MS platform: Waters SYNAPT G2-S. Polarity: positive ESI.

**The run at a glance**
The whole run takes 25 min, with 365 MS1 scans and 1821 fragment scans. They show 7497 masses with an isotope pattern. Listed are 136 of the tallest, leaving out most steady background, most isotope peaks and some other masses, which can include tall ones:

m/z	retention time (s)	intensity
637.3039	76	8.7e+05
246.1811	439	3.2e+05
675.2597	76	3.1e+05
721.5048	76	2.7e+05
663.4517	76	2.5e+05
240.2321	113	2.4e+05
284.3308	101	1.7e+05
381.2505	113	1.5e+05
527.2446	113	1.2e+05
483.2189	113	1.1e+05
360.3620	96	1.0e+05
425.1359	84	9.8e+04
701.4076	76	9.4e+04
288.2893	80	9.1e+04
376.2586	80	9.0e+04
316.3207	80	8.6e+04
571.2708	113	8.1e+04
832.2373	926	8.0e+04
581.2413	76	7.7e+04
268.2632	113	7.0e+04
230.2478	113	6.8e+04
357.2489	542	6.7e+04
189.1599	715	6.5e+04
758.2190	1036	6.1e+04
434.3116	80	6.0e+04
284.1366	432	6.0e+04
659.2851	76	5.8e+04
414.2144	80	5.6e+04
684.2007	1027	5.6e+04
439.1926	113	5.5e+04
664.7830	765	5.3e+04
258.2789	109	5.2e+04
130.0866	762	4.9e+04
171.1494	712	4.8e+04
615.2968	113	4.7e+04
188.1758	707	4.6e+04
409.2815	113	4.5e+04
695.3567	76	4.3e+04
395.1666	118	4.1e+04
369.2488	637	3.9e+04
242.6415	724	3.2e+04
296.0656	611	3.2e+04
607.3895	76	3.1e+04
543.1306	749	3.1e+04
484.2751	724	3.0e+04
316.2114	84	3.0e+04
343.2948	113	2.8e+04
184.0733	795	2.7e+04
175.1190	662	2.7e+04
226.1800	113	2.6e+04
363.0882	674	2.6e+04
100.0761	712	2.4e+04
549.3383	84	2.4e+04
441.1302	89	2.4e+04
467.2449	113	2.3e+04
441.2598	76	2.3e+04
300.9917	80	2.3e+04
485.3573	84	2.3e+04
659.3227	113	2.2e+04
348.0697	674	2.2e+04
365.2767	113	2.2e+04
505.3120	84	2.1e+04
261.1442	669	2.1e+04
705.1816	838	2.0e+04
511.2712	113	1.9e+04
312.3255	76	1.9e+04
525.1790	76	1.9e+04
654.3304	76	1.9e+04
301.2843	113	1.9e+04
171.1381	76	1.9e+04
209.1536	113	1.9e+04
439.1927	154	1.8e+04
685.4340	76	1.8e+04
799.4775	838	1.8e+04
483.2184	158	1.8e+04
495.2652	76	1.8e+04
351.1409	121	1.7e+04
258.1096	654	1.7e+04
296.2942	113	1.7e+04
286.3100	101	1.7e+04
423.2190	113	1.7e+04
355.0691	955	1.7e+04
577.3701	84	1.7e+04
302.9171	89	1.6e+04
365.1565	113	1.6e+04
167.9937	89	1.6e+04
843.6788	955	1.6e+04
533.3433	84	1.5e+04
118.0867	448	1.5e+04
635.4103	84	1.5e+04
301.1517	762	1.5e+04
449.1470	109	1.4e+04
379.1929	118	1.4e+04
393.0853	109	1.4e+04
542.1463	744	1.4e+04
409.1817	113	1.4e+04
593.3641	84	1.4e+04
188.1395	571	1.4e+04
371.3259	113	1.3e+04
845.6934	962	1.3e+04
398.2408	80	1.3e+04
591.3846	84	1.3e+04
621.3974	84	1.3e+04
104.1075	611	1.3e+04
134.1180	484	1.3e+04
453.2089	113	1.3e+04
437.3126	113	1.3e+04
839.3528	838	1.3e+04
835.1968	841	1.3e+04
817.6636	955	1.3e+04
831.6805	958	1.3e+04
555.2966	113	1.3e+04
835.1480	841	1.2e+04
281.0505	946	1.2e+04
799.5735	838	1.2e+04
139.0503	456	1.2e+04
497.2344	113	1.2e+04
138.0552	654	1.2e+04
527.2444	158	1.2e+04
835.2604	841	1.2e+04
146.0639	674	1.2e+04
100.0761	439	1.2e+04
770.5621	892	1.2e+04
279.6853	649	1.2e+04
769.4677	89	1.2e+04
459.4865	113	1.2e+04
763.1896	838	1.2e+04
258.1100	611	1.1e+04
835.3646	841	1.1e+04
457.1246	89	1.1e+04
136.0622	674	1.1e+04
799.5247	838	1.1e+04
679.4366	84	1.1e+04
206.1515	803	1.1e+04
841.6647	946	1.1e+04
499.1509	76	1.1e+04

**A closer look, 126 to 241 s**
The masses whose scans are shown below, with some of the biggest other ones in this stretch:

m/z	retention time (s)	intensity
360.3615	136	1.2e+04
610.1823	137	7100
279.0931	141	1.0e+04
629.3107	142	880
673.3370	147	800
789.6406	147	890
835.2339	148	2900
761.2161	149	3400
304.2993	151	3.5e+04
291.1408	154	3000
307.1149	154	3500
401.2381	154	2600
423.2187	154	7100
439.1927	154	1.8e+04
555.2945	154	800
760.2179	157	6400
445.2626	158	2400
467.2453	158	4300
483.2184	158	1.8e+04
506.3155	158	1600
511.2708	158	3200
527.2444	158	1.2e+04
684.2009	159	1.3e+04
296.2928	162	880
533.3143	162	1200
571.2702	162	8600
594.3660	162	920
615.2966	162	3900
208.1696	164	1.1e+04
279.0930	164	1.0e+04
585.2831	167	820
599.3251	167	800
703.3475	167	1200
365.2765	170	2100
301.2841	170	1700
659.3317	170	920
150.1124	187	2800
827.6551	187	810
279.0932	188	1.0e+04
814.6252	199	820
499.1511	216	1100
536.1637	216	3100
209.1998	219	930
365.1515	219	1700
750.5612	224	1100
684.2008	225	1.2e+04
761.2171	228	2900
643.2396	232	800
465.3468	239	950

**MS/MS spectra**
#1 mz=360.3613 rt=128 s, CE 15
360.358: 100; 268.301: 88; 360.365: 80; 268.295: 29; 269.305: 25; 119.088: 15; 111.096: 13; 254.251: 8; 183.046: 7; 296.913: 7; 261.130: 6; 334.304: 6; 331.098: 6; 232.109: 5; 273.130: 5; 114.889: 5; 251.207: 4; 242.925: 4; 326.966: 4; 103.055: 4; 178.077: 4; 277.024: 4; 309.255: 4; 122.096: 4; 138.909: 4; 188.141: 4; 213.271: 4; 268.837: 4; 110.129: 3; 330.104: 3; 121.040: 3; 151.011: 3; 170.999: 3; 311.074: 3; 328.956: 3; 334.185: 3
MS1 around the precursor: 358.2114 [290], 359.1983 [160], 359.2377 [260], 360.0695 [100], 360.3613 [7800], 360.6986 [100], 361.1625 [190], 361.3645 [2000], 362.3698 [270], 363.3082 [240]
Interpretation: [M]+ of C25H46N; a weak lead is Cetalkonium, CCCCCCCCCCCCCCCC[N+](C)(C)Cc1ccccc1 or something close to it. Estimated probability 0.58. Likely class: Benzene and substituted derivatives. A better scan would help confirm this.
Peaks: 360.365 = C25H46N+ (precursor); 268.301 = C18H38N+ (C7H8 lost); 122.096 = C8H12N+; 103.055 = C8H7+

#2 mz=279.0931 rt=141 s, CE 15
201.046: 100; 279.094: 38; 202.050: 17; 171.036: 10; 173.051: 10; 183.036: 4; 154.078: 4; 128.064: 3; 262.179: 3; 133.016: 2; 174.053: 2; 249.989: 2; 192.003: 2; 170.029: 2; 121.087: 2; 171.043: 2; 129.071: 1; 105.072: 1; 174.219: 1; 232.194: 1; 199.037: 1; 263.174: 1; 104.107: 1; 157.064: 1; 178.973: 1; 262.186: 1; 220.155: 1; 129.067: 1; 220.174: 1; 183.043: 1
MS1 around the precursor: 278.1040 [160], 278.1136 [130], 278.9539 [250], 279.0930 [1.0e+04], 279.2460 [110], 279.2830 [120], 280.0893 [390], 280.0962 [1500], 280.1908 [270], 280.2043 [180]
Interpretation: [M+H]+ of C18H15OP; best candidate, uncertain: Triphenylphosphine oxide, O=P(c1ccccc1)(c1ccccc1)c1ccccc1. A better scan would help confirm this. Estimated probability 0.70.
Peaks: 279.094 = C18H16OP+ (precursor); 201.046 = C12H10OP+ (C6H6 lost)
Structure candidates for C18H15OP [M+H]+, most likely first: Triphenylphosphine oxide, O=P(c1ccccc1)(c1ccccc1)c1ccccc1, p=70%; other, p=30%

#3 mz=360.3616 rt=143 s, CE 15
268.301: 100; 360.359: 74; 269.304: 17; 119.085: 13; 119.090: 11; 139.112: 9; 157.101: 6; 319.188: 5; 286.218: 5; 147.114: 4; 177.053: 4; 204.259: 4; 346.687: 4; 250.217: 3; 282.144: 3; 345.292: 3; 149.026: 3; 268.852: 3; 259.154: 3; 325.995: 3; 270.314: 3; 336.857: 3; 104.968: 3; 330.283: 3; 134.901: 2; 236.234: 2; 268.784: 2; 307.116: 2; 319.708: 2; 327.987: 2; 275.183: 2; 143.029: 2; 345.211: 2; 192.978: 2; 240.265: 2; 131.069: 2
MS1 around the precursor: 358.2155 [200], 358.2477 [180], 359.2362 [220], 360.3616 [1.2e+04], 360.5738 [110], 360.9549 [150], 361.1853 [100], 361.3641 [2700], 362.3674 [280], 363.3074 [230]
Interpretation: [M]+ of C25H46N; a weak lead is Cetalkonium, CCCCCCCCCCCCCCCC[N+](C)(C)Cc1ccccc1 or something close to it. Estimated probability 0.57.
Peaks: 360.359 = C25H46N+ (precursor); 268.301 = C18H38N+ (C7H8 lost)

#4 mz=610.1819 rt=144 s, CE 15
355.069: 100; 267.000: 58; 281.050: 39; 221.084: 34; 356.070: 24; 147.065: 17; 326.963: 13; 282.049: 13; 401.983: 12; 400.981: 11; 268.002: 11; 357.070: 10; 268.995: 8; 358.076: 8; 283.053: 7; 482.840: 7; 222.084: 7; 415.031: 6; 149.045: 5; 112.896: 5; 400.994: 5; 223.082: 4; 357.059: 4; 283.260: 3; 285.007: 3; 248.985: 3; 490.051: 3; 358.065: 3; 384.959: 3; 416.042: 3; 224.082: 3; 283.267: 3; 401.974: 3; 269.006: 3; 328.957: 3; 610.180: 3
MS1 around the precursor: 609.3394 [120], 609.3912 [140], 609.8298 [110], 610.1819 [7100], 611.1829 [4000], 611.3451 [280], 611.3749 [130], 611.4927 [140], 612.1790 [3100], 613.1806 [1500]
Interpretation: Low-mass fragments fit 149.045 C5H9O5+, 147.065 C6H11O4+.

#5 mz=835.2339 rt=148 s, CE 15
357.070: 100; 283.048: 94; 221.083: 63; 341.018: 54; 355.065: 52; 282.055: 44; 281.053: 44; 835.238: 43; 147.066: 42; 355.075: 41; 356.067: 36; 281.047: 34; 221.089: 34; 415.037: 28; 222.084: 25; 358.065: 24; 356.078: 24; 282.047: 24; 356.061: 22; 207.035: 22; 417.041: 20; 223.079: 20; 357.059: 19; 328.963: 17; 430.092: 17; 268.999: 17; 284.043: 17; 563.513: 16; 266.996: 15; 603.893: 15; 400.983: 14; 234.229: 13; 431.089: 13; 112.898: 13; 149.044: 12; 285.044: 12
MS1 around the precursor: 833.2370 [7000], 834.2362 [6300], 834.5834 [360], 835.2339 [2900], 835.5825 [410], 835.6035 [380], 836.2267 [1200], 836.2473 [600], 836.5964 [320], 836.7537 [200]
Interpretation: Likely siloxane background ion. Estimated probability 0.95. The spectrum may be mixed.

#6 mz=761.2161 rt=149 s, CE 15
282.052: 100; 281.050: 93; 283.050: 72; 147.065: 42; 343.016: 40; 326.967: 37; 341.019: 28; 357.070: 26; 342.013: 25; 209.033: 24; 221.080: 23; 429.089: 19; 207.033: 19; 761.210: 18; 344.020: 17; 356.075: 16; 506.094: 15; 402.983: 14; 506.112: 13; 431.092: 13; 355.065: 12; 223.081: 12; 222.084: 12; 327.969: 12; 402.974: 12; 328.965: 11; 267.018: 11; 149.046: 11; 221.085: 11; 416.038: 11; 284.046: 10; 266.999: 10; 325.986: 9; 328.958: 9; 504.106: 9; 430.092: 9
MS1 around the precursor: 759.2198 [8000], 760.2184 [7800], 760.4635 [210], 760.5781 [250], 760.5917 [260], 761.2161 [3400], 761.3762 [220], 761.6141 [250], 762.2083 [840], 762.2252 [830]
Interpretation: Likely siloxane background ion. A better scan would help confirm this. Estimated probability 0.93. The spectrum may be mixed.

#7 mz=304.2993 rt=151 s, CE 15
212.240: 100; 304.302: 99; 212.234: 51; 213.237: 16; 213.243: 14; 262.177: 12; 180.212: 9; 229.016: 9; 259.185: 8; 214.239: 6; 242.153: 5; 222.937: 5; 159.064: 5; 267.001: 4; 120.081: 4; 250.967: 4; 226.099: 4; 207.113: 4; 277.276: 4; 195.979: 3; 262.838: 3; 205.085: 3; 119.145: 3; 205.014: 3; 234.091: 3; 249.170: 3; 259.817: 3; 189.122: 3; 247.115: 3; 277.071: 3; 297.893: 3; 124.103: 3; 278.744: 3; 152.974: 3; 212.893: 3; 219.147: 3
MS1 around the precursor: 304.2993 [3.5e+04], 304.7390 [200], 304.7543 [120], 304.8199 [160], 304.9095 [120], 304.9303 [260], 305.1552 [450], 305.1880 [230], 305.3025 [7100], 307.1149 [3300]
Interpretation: Ion formula probably C21H38N+. Some main peaks are unassigned, so the spectrum may be mixed.

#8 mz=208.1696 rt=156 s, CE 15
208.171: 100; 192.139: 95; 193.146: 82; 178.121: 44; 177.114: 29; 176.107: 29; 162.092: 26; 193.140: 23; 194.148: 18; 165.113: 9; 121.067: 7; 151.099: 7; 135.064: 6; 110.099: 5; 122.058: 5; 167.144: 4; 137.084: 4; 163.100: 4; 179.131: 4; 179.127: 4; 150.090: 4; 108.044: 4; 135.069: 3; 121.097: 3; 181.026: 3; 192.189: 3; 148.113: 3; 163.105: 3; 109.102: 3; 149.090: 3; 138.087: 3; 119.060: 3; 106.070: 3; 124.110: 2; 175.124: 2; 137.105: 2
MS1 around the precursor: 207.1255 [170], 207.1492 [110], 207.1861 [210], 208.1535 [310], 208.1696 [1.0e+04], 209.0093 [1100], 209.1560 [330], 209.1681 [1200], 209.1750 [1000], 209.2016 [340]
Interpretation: C13H22NO+; most likely C13H21NO as [M+H]+. No structure assigned. A better scan would help confirm this. Estimated probability 0.80.
Peaks: 208.171 = C13H22NO+ (precursor); 193.146 = C12H19NO+•; 192.139 = C12H18NO+ (CH4 lost)

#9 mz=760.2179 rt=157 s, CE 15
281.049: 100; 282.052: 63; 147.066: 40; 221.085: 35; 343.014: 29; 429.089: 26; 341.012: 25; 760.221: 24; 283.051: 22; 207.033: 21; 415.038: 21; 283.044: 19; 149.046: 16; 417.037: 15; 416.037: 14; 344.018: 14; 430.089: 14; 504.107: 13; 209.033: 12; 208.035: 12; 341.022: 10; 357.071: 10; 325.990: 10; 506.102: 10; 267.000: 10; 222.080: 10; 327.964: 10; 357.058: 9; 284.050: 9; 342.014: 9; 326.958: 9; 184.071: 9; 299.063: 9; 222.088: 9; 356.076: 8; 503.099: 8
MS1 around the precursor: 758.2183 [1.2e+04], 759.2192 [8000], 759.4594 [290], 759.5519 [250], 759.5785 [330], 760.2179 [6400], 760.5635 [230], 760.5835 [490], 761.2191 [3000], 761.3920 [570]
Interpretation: Likely siloxane background ion. Estimated probability 0.95.

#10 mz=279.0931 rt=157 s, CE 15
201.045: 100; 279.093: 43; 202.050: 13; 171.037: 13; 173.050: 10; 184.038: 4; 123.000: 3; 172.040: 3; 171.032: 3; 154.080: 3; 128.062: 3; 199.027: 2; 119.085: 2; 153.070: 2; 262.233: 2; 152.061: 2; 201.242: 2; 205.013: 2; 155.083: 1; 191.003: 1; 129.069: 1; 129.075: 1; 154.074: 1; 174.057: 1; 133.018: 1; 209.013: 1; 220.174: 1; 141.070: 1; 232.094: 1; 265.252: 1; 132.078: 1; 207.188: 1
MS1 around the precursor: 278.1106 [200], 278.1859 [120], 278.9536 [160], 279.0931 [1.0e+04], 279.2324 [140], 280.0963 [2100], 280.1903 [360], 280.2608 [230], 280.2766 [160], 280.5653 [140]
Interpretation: Ion formula C18H16OP+; adduct and structure open. A better scan would help confirm this.

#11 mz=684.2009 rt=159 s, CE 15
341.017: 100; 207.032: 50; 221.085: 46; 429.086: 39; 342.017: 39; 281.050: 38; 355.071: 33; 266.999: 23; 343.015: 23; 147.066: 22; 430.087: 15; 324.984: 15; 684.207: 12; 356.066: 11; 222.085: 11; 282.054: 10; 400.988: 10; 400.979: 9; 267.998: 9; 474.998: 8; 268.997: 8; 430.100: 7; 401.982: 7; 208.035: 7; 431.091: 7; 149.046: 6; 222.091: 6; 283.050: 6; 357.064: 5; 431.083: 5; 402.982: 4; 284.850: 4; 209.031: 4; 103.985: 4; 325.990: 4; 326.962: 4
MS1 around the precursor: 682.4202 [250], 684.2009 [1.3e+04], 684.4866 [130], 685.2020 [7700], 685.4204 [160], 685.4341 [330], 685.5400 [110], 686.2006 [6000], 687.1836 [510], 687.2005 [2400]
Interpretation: Low-mass fragments fit 149.046 C6H5N4O+, 147.066 C6H11O4+.

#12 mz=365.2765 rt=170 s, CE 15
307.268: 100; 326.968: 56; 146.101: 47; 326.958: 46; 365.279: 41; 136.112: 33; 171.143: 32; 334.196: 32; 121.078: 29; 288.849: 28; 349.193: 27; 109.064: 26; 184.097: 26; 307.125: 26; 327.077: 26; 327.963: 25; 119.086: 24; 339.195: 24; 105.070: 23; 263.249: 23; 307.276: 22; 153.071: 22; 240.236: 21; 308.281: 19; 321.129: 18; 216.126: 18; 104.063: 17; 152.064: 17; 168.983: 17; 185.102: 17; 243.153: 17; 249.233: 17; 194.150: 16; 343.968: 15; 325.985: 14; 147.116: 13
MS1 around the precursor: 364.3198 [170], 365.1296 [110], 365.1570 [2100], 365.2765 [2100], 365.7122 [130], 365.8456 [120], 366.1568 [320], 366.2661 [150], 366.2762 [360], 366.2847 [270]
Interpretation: Low-mass fragments fit 136.112 C9H14N+, 119.086 C9H11+, 105.070 C8H9+. The spectrum may be mixed.

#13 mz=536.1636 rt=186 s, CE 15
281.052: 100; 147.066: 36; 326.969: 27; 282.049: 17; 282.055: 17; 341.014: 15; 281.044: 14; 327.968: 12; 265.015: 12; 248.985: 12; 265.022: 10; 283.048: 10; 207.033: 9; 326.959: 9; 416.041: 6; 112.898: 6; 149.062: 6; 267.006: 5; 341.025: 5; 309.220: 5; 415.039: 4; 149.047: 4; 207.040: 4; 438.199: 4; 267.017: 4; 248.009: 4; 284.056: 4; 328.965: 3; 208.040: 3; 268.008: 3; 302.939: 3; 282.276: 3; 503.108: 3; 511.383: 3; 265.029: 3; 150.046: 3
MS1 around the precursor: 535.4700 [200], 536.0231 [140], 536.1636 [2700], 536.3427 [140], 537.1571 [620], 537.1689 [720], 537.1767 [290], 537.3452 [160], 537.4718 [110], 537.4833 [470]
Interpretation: Likely siloxane background ion. Estimated probability 0.95.

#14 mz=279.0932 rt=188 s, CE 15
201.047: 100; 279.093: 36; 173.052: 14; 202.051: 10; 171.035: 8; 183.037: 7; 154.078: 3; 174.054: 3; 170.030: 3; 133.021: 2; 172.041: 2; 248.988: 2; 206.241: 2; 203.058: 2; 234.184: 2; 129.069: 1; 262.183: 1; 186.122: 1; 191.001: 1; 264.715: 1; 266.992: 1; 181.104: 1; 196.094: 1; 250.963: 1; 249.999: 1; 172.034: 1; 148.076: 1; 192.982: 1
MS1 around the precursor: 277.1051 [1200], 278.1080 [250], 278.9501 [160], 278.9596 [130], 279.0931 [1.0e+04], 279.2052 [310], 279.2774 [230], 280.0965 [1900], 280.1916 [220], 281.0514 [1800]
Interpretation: [M+H]+ of C18H15OP; best candidate, uncertain: Triphenylphosphine oxide, O=P(c1ccccc1)(c1ccccc1)c1ccccc1. A better scan would help confirm this. Estimated probability 0.70.
Peaks: 279.093 = C18H16OP+ (precursor); 201.047 = C12H10OP+ (C6H6 lost)
Structure candidates for C18H15OP [M+H]+, most likely first: Triphenylphosphine oxide, O=P(c1ccccc1)(c1ccccc1)c1ccccc1, p=70%; other, p=30%

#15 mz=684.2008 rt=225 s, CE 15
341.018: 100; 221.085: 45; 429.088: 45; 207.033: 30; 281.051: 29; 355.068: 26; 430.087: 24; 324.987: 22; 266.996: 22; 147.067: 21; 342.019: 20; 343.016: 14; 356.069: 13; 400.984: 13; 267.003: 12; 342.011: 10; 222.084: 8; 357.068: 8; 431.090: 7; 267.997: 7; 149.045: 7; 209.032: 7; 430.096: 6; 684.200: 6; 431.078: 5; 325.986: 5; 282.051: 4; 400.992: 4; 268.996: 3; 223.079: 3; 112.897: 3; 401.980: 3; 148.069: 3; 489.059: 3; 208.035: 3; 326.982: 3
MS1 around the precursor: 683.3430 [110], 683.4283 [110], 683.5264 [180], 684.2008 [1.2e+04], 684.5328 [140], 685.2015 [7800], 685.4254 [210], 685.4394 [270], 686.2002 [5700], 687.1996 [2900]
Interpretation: Low-mass fragments fit 149.045 C6H5N4O+, 147.067 C7H7N4+.

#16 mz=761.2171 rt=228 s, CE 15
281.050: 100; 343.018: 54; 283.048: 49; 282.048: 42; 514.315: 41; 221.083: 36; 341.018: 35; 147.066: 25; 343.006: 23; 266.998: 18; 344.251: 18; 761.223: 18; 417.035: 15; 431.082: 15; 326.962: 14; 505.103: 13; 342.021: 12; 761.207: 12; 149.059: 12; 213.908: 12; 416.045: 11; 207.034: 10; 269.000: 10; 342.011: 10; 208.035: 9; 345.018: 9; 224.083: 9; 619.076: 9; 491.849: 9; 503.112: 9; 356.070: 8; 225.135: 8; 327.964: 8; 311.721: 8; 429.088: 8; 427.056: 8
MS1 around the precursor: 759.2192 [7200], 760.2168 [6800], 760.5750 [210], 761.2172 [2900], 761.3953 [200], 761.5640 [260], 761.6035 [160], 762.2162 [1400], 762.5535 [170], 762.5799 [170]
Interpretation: Likely siloxane background ion. A better scan would help confirm this. Estimated probability 0.93. The spectrum may be mixed.

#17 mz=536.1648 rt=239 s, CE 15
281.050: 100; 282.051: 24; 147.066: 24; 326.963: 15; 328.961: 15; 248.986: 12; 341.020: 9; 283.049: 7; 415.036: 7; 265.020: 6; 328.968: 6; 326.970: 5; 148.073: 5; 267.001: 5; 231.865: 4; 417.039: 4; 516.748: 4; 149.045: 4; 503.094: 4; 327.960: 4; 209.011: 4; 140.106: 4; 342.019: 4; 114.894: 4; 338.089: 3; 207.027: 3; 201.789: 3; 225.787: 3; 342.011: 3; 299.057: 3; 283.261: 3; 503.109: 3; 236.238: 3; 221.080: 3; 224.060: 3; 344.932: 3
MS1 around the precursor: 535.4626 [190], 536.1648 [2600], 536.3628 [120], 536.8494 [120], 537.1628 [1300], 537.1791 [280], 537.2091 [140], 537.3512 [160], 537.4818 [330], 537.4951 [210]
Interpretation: Likely siloxane background ion. Estimated probability 0.95.

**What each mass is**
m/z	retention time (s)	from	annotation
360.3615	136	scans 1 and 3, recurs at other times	tentatively Cetalkonium or an isomer, C25H46N [M]+, usually a lab contaminant (perhaps background, or a peak's tail)
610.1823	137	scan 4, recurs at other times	unknown (perhaps background, or a peak's tail)
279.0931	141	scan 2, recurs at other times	tentatively Triphenylphosphine oxide, C18H15OP [M+H]+, usually a lab contaminant (perhaps background, or a peak's tail)
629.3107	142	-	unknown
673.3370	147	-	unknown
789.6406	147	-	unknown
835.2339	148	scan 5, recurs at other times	probably a siloxane background ion (perhaps background, or a peak's tail)
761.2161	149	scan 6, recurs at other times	probably a siloxane background ion (perhaps background, or a peak's tail)
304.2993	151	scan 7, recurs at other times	tentatively C21H38N+ (the spectrum may be mixed) (perhaps background, or a peak's tail)
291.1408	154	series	likely an ethoxylated polymer, in a series with steps of C2H4O
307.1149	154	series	likely an ethoxylated polymer, in a series with steps of C2H4O
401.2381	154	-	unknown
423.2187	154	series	likely an ethoxylated polymer, in a series with steps of C2H4O
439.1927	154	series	likely an ethoxylated polymer, in a series with steps of C2H4O
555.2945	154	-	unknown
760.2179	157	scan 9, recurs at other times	probably a siloxane background ion (perhaps background, or a peak's tail)
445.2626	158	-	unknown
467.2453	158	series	likely an ethoxylated polymer, in a series with steps of C2H4O
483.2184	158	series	likely an ethoxylated polymer, in a series with steps of C2H4O
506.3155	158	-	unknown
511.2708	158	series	likely an ethoxylated polymer, in a series with steps of C2H4O
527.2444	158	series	likely an ethoxylated polymer, in a series with steps of C2H4O
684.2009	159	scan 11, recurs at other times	unknown (perhaps background, or a peak's tail)
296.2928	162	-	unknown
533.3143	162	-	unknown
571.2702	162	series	likely an ethoxylated polymer, in a series with steps of C2H4O
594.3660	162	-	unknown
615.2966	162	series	likely an ethoxylated polymer, in a series with steps of C2H4O
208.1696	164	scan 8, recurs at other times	probably C13H21NO [M+H]+ (perhaps background, or a peak's tail)
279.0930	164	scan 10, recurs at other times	probably C18H16OP+ (perhaps background, or a peak's tail)
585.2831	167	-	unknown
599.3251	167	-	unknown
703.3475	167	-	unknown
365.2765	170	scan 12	unknown
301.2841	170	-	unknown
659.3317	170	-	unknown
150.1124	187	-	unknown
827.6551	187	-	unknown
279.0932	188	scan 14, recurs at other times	tentatively Triphenylphosphine oxide, C18H15OP [M+H]+, usually a lab contaminant (perhaps background, or a peak's tail)
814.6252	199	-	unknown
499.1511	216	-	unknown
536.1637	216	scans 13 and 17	probably a siloxane background ion
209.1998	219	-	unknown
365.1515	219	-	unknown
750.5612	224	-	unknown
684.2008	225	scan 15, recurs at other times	unknown (perhaps background, or a peak's tail)
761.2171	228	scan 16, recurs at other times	probably a siloxane background ion (perhaps background, or a peak's tail)
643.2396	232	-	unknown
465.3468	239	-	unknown